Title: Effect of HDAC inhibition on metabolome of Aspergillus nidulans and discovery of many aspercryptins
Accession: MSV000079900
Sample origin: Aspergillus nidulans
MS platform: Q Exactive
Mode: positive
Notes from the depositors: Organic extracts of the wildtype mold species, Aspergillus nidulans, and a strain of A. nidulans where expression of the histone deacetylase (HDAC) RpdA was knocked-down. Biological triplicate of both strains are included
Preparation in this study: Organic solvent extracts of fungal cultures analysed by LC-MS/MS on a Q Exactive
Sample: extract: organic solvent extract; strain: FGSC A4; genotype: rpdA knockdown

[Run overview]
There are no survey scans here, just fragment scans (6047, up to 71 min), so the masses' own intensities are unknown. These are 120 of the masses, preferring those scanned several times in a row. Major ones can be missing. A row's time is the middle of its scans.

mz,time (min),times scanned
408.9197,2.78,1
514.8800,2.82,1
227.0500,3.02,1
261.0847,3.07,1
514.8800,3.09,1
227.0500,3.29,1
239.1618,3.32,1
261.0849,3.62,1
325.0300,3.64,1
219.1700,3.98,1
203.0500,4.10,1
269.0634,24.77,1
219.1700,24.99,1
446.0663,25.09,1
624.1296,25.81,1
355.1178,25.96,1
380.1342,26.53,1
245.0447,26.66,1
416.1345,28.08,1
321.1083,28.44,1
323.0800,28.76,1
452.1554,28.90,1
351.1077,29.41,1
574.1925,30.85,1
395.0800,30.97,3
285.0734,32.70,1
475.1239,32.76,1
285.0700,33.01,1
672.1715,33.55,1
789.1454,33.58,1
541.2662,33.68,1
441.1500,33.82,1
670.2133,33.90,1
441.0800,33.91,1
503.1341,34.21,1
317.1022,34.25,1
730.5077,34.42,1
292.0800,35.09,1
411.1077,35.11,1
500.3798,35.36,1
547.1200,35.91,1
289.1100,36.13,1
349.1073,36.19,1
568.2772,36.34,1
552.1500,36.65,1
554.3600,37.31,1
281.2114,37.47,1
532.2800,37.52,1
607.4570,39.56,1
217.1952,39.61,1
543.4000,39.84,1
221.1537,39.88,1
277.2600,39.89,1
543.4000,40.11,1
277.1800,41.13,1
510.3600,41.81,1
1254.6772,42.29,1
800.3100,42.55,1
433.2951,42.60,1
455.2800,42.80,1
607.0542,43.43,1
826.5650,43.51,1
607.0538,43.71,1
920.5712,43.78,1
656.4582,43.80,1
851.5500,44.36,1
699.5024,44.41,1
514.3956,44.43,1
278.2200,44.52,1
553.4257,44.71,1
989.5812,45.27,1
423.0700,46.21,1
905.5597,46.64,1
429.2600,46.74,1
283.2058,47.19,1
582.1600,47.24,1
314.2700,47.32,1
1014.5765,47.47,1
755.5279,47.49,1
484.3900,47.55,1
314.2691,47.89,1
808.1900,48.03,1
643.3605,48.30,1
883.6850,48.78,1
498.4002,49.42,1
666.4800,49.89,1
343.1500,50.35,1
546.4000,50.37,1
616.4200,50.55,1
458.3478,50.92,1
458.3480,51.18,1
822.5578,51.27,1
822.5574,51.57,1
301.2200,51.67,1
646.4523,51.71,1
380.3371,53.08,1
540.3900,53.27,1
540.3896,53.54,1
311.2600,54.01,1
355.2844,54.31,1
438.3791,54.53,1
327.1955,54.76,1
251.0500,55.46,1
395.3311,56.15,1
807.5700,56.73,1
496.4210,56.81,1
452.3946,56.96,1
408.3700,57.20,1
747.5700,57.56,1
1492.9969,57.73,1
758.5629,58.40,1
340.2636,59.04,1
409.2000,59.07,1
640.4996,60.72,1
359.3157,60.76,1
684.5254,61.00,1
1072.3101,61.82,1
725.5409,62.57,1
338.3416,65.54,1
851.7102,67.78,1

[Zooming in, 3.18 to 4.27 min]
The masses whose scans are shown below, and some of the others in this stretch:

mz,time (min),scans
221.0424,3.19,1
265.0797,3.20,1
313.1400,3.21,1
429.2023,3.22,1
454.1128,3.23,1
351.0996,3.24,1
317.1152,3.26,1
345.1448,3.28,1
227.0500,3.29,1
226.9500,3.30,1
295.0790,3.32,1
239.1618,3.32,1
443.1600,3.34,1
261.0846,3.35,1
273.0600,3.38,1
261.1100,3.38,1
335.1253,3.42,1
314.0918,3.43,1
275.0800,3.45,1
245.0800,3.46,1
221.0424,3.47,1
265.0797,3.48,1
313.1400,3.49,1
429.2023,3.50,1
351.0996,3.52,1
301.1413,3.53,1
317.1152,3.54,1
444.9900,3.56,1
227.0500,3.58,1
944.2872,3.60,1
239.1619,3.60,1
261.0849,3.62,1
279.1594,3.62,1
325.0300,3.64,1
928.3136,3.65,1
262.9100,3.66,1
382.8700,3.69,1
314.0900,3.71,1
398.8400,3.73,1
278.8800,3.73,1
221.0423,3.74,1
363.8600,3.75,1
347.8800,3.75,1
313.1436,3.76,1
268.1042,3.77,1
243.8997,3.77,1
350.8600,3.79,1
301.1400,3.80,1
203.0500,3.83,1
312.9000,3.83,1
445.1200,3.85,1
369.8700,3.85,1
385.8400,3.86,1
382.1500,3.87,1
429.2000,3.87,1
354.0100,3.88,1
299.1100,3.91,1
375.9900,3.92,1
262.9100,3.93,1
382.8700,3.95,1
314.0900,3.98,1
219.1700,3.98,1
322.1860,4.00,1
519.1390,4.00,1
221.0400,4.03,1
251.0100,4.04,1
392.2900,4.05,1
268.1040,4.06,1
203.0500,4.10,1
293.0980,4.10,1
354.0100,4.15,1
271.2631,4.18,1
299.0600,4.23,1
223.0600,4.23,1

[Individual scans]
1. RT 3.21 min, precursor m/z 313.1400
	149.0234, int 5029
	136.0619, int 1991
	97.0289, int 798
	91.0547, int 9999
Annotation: By mass alone: 149.0234 C8H5O3+, 136.0619 C5H6N5+, 97.0289 C5H5O2+, 91.0547 C7H7+. Tentative formulas, best first: C14H21N2O6+, score 0.25. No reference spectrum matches.

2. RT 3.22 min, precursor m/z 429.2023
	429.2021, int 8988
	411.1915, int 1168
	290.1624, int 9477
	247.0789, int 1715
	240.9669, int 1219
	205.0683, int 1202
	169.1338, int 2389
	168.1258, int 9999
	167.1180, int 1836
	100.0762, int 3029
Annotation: Tentative formulas, best first: C23H29N2O6+, score 0.82. If right, neutral C23H28N2O6, [M+H]+. Under C23H29N2O6+: fragment formulas: 411.1915 C23H27N2O5+, 169.1338 C9H17N2O+, 167.1180 C9H15N2O+, 100.0762 C5H10NO+. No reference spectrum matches.

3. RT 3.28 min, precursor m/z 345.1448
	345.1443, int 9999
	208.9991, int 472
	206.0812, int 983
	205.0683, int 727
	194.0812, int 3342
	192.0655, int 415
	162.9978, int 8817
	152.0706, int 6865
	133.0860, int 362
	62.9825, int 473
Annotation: Likely formula C18H20N2O5 ([M+H]+, ion C18H21N2O5+).
Peak assignments:
  345.1443 C18H21N2O5+ precursor
  206.0812 C11H12NO3+
  194.0812 C10H12NO3+
  192.0655 C10H10NO3+
  152.0706 C8H10NO2+

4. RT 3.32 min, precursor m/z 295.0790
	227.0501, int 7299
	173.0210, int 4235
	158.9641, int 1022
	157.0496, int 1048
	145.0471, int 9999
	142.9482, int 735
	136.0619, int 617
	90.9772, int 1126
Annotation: Tentatively 2,3,4-trihydroxybutyl 2,4-dihydroxy-6-methylbenzoate, Cc1cc(O)cc(O)c1C(=O)OCC(O)C(O)CO or a related isomer (C12H16O7, [M+Na]+). This spectrum alone may not be enough to confirm it.
Possible structures for C12H16O7 [M+Na]+ (probability):
  2,3,4-trihydroxybutyl 2,4-dihydroxy-6-methylbenzoate, Cc1cc(O)cc(O)c1C(=O)OCC(O)C(O)CO, p=41%
  Roccellatol, Cc1cc(O)c(C(=O)OCC(O)C(O)CO)c(O)c1, p=6%
  not listed, p=53%
Peak assignments:
  173.0210 C8H6NaO3+
  157.0496 C7H9O4+
  145.0471 C4H10NaO4+

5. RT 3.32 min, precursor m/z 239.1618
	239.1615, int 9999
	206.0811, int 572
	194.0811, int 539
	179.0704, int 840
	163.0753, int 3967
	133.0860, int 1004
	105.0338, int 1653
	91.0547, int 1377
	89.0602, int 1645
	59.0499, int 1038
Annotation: Likely formula C12H24O3 ([M+Na]+, ion C12H24NaO3+).

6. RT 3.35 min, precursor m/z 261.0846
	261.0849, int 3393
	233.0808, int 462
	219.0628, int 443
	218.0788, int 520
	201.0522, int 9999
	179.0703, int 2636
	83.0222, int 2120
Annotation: Likely formula C11H14N2O4 ([M+Na]+, ion C11H14N2NaO4+).
Peak assignments:
  261.0849 C11H14N2NaO4+ precursor
  219.0628 C10H12NaO4+
  218.0788 C10H13NNaO3+
  201.0522 C10H10NaO3+
  179.0703 C10H11O3+

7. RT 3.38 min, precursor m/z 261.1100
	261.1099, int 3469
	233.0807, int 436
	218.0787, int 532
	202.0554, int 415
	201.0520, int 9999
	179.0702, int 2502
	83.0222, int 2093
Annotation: Likely formula C13H18O4 ([M+Na]+, ion C13H18NaO4+).
Peak assignments:
  261.1099 C13H18NaO4+ precursor
  201.0520 C10H10NaO3+
  179.0702 C10H11O3+

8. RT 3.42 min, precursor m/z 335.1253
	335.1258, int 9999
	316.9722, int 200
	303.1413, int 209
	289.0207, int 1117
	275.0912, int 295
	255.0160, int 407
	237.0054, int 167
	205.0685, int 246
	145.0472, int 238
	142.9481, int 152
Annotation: The ion is C19H20NaO4+. This ion alone may not settle the call.

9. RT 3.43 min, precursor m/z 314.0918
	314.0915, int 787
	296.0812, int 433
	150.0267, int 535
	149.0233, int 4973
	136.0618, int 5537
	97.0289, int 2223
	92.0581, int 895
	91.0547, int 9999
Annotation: [M+H]+ of C11H15N5O4S; best candidate, uncertain: 5'-Deoxy-5'-(methylsulfinyl)adenosine, C[S+]([O-])CC1OC(n2cnc3c(N)ncnc32)C(O)C1O.
Possible structures for C11H15N5O4S [M+H]+ (probability):
  5'-Deoxy-5'-(methylsulfinyl)adenosine, C[S+]([O-])CC1OC(n2cnc3c(N)ncnc32)C(O)C1O, p=61%
  not listed, p=39%
Peak assignments:
  314.0915 C11H16N5O4S+ precursor
  296.0812 C11H14N5O3S+
  149.0233 C8H5O3+
  97.0289 C5H5O2+
  91.0547 C7H7+

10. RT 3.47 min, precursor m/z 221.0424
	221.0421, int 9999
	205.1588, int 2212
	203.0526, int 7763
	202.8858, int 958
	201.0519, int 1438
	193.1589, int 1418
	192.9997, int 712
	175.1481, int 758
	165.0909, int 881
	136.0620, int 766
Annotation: No confident formula. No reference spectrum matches.

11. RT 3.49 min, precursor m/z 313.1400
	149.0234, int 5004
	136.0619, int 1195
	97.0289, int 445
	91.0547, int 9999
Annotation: By mass alone: 149.0234 C8H5O3+, 136.0619 C5H6N5+, 91.0547 C7H7+. Tentative formulas, best first: C14H21N2O6+, score 0.27. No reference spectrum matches.

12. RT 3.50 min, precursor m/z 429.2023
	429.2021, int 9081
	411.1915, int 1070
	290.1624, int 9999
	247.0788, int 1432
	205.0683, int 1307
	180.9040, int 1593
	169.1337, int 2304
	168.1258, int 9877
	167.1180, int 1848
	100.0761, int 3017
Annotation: Tentative formulas, best first: C23H29N2O6+, score 0.77. If right, neutral C23H28N2O6, [M+H]+. Under C23H29N2O6+: fragment formulas: 411.1915 C23H27N2O5+, 169.1337 C9H17N2O+, 167.1180 C9H15N2O+, 100.0761 C5H10NO+. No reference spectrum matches.

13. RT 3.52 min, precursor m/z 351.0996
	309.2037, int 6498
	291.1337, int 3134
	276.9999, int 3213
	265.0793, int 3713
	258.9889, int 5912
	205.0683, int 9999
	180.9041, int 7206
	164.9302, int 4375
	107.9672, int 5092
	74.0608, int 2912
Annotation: By mass alone: 74.0608 C3H8NO+. No confident formula. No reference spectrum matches.

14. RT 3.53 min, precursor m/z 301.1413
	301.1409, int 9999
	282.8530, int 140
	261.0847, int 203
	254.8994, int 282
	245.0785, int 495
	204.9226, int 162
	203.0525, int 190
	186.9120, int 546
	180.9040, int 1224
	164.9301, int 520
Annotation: Tentative composition C16H22NaO4+. This ion alone may not settle the call.

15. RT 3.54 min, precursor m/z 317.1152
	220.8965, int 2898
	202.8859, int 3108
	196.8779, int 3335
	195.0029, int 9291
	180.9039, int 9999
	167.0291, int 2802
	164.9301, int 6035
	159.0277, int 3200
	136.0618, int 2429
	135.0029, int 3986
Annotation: The ion is C16H22KO4+. This ion alone may not settle the call. Much of the strong signal is not assigned to this ion.

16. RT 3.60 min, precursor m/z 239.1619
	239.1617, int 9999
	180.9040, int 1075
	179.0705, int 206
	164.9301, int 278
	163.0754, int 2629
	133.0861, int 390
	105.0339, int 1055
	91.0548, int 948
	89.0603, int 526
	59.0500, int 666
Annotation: Likely formula C12H24O3 ([M+Na]+, ion C12H24NaO3+).

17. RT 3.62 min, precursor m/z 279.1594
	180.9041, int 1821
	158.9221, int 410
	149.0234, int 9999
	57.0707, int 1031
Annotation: Likely formula C16H22O4 ([M+H]+, ion C16H23O4+). Class: Benzene and substituted derivatives.
Peak assignments:
  149.0234 C8H5O3+
  57.0707 C4H9+

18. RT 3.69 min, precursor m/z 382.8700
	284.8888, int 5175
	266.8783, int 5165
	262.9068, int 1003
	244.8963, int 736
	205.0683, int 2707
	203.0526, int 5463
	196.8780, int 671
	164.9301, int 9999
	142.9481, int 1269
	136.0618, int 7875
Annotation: Likely inorganic or metal-containing ion. A better scan would help confirm this.

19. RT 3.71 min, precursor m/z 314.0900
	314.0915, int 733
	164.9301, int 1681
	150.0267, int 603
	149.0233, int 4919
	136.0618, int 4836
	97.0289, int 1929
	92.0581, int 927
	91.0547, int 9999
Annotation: By mass alone: 136.0618 C5H6N5+, 97.0289 C5H5O2+, 91.0547 C7H7+. No confident formula. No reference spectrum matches.

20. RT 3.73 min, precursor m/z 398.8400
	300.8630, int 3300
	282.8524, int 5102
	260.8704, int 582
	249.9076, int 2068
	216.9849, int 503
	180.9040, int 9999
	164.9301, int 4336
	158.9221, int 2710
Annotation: Likely inorganic or metal-containing ion.

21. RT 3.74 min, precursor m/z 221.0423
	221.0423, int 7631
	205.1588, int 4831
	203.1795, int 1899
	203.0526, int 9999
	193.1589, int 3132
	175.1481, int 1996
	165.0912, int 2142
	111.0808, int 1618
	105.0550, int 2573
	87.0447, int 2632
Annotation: By mass alone: 87.0447 C4H7O2+. No confident formula. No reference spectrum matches.

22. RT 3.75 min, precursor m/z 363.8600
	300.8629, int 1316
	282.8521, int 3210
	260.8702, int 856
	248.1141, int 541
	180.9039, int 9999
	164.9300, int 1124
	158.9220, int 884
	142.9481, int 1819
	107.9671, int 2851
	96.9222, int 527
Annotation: Likely inorganic or metal-containing ion.

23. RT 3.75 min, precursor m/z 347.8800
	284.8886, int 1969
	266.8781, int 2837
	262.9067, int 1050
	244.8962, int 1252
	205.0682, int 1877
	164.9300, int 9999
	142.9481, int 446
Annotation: Likely inorganic or metal-containing ion.

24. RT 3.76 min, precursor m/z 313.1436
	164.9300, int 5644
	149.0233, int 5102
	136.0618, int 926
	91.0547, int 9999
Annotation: [M+H]+ of C19H20O4: Benzyl butyl phthalate, CCCCOC(=O)c1ccccc1C(=O)OCc1ccccc1, or an isomer much like it.
Possible structures for C19H20O4 [M+H]+ (probability):
  Benzyl butyl phthalate, CCCCOC(=O)c1ccccc1C(=O)OCc1ccccc1, p=46%
  not listed, p=54%
Peak assignments:
  149.0233 C8H5O3+
  91.0547 C7H7+

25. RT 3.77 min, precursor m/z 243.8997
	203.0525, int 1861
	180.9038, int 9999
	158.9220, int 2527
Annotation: Likely inorganic or metal-containing ion.

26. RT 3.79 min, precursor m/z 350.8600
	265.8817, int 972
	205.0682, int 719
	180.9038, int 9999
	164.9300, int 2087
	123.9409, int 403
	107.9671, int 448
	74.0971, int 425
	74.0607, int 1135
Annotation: Likely inorganic or metal-containing ion.

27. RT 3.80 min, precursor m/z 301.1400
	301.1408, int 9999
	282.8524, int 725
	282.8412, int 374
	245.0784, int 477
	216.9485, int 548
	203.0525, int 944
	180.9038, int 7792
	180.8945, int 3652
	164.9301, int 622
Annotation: Tentative composition C16H22NaO4+. A better scan would help confirm this.

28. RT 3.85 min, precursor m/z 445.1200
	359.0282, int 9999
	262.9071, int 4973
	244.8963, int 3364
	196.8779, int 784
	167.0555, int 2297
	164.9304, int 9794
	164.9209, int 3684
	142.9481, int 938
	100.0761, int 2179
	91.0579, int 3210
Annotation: Tentative composition C20H26KN2O5S+. Much of the strong signal is not assigned to this ion.

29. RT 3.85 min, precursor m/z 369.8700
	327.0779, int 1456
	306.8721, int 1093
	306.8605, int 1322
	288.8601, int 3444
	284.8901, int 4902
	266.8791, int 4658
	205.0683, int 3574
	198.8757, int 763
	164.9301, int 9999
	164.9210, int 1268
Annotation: Likely inorganic or metal-containing ion.

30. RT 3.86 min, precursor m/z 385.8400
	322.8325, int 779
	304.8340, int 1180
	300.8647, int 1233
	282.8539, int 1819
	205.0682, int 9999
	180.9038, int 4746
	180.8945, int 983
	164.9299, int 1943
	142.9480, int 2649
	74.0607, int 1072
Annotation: Likely inorganic or metal-containing ion.

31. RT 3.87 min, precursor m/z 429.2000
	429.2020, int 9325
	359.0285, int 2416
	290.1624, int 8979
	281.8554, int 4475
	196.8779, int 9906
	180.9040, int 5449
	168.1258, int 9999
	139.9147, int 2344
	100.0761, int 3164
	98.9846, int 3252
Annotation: By mass alone: 100.0761 C5H10NO+. No confident formula. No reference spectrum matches.

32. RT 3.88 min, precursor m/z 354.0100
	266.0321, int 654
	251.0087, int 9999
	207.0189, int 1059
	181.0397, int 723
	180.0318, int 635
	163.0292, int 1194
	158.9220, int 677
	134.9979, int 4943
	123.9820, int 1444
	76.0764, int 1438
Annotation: Likely iron adduct ion: FeC9H16NO10+.

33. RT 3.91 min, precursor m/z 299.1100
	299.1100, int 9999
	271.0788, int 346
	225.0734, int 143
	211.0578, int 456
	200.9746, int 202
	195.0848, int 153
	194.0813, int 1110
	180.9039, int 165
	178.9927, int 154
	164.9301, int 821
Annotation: Tentative composition C12H20NaO7+. This spectrum alone may not be enough to confirm it.

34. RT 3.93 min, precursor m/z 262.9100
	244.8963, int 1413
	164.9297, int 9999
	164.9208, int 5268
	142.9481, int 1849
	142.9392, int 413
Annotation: Likely inorganic or metal-containing ion.

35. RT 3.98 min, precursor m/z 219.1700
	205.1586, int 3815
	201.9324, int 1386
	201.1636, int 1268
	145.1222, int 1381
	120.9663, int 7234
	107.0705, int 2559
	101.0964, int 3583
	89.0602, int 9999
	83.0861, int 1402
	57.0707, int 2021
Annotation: By mass alone: 107.0705 C4H11O3+, 101.0964 C6H13O+, 89.0602 C4H9O2+, 83.0861 C6H11+. No confident formula. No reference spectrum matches.

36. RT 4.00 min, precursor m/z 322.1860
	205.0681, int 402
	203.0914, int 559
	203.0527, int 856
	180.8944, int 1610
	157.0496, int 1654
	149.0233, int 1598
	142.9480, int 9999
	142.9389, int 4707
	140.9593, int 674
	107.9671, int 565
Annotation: The ion is C14H28NO7+. A better scan would help confirm this. Much of the strong signal is not assigned to this ion.

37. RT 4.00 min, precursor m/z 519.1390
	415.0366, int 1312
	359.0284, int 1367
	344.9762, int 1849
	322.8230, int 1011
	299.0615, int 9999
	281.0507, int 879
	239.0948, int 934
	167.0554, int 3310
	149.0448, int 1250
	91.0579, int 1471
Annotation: Likely siloxane background ion.

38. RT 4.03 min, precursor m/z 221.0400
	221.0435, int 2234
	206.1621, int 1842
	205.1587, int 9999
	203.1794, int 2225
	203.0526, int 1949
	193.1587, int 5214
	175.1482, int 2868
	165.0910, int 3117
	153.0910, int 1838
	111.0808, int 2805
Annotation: No confident formula. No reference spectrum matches.

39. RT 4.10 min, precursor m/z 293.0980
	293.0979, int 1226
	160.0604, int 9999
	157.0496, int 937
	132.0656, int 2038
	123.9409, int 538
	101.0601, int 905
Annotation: Best structure, with high confidence: EDTA, O=C(O)CN(CCN(CC(=O)O)CC(=O)O)CC(=O)O (C10H16N2O8, [M+H]+). Class: Carboxylic acids and derivatives.
Possible structures for C10H16N2O8 [M+H]+ (probability):
  EDTA, O=C(O)CN(CCN(CC(=O)O)CC(=O)O)CC(=O)O, p=93%
  not listed, p=7%
Peak assignments:
  293.0979 C10H17N2O8+ precursor
  160.0604 C6H10NO4+ (*CCN(CC(=O)O)CC(=O)O)
  157.0496 C7H9O4+
  132.0656 C5H10NO3+
  101.0601 C5H9O2+

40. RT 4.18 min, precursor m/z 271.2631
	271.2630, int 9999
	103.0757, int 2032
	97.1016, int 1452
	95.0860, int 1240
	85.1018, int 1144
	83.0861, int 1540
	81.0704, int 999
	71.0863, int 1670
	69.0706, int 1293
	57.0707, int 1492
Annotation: Likely formula C17H34O2 ([M+H]+, ion C17H35O2+). Class: Fatty Acyls.
Possible structures for C17H34O2 [M+H]+ (probability):
  Methyl hexadecanoate, CCCCCCCCCCCCCCCC(=O)OC, p=18%
  not listed, p=82%
Peak assignments:
  271.2630 C17H35O2+ precursor
  103.0757 C5H11O2+
  97.1016 C7H13+
  95.0860 C7H11+
  85.1018 C6H13+
  83.0861 C6H11+
  81.0704 C6H9+
  71.0863 C5H11+
  69.0706 C5H9+
  57.0707 C4H9+

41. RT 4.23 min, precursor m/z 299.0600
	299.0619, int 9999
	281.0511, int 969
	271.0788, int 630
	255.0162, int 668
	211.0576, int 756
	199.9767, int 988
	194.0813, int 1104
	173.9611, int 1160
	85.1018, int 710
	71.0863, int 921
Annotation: Precursor loses H2O to 281.0511. By mass alone: 85.1018 C6H13+, 71.0863 C5H11+. No confident formula. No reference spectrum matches.

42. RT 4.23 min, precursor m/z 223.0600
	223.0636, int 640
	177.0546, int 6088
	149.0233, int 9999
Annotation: Likely formula C11H10O5 ([M+H]+, ion C11H11O5+).
Possible structures for C11H10O5 [M+H]+ (probability):
  ethyl 2-(1,3-benzodioxol-5-yl)-2-oxoacetate, CCOC(=O)C(=O)c1ccc2c(c1)OCO2, p=5%
  2-(2-oxopropoxycarbonyl)benzoic acid, CC(=O)COC(=O)c1ccccc1C(=O)O, p=4%
  2-(oxiran-2-ylmethoxycarbonyl)benzoic acid, O=C(O)c1ccccc1C(=O)OCC1CO1, p=3%
  not listed, p=88%
Peak assignments:
  177.0546 C10H9O3+
  149.0233 C8H5O3+

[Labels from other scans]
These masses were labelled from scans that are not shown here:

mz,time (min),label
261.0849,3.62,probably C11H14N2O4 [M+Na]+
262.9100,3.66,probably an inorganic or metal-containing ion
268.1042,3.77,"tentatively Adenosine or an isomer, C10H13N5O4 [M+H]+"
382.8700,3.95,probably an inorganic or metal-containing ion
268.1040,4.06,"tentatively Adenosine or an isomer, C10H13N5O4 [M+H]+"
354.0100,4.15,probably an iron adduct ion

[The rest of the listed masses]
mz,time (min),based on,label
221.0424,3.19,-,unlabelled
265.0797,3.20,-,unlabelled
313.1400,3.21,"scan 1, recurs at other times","unlabelled (perhaps background, or a peak's tail)"
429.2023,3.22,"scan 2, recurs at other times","unlabelled (perhaps background, or a peak's tail)"
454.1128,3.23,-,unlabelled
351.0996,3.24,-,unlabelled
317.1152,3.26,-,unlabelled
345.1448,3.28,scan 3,probably C18H20N2O5 [M+H]+
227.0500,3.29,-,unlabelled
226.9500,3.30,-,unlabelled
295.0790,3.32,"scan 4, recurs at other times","tentatively 2,3,4-trihydroxybutyl 2,4-dihydroxy-6-methylbenzoate or an isomer, C12H16O7 [M+Na]+ (perhaps background, or a peak's tail)"
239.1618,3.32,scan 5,probably C12H24O3 [M+Na]+
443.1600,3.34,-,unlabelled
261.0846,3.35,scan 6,probably C11H14N2O4 [M+Na]+
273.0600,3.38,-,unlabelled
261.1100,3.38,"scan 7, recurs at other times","probably C13H18O4 [M+Na]+ (perhaps background, or a peak's tail)"
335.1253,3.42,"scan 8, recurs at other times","probably C19H20NaO4+ (perhaps background, or a peak's tail)"
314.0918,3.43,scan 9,"tentatively 5'-Deoxy-5'-(methylsulfinyl)adenosine, C11H15N5O4S [M+H]+"
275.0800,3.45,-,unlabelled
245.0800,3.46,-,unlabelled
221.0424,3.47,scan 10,unlabelled
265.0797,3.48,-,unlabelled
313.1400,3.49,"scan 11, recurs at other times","unlabelled (perhaps background, or a peak's tail)"
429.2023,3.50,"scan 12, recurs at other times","unlabelled (perhaps background, or a peak's tail)"
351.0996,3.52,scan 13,unlabelled
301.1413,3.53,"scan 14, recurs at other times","tentatively C16H22NaO4+ (perhaps background, or a peak's tail)"
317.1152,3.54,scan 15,probably C16H22KO4+ (the spectrum may be mixed)
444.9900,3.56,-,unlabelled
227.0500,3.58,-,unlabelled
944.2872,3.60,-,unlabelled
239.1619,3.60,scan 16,probably C12H24O3 [M+Na]+
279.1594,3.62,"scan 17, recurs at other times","probably C16H22O4 [M+H]+ (perhaps background, or a peak's tail)"
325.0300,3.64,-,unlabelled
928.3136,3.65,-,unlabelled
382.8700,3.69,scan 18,probably an inorganic or metal-containing ion
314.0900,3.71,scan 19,unlabelled
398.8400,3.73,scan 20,probably an inorganic or metal-containing ion
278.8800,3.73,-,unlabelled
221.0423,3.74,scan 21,unlabelled
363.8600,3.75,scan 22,probably an inorganic or metal-containing ion
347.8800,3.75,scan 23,probably an inorganic or metal-containing ion
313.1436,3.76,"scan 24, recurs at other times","Benzyl butyl phthalate or an isomer, C19H20O4 [M+H]+, usually a lab contaminant (perhaps background, or a peak's tail)"
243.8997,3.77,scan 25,probably an inorganic or metal-containing ion
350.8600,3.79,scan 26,probably an inorganic or metal-containing ion
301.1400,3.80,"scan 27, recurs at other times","tentatively C16H22NaO4+ (perhaps background, or a peak's tail)"
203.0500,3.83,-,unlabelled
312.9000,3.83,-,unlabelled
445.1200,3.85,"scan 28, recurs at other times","tentatively C20H26KN2O5S+ (the spectrum may be mixed) (perhaps background, or a peak's tail)"
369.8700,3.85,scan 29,probably an inorganic or metal-containing ion
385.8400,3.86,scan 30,probably an inorganic or metal-containing ion
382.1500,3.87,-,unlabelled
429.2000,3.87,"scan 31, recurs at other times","unlabelled (perhaps background, or a peak's tail)"
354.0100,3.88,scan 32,probably an iron adduct ion
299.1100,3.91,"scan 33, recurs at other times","tentatively C12H20NaO7+ (perhaps background, or a peak's tail)"
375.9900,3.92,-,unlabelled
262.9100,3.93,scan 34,probably an inorganic or metal-containing ion
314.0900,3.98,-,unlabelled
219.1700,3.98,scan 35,unlabelled
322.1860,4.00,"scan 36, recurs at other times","probably C14H28NO7+ (the spectrum may be mixed) (perhaps background, or a peak's tail)"
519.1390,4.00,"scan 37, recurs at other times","probably a siloxane background ion (perhaps background, or a peak's tail)"
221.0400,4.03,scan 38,unlabelled
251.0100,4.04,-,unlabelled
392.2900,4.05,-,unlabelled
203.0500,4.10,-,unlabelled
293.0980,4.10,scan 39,"EDTA, C10H16N2O8 [M+H]+, usually a lab contaminant"
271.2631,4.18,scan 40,probably C17H34O2 [M+H]+
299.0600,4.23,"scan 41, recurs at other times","unlabelled (perhaps background, or a peak's tail)"
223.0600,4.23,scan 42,probably C11H10O5 [M+H]+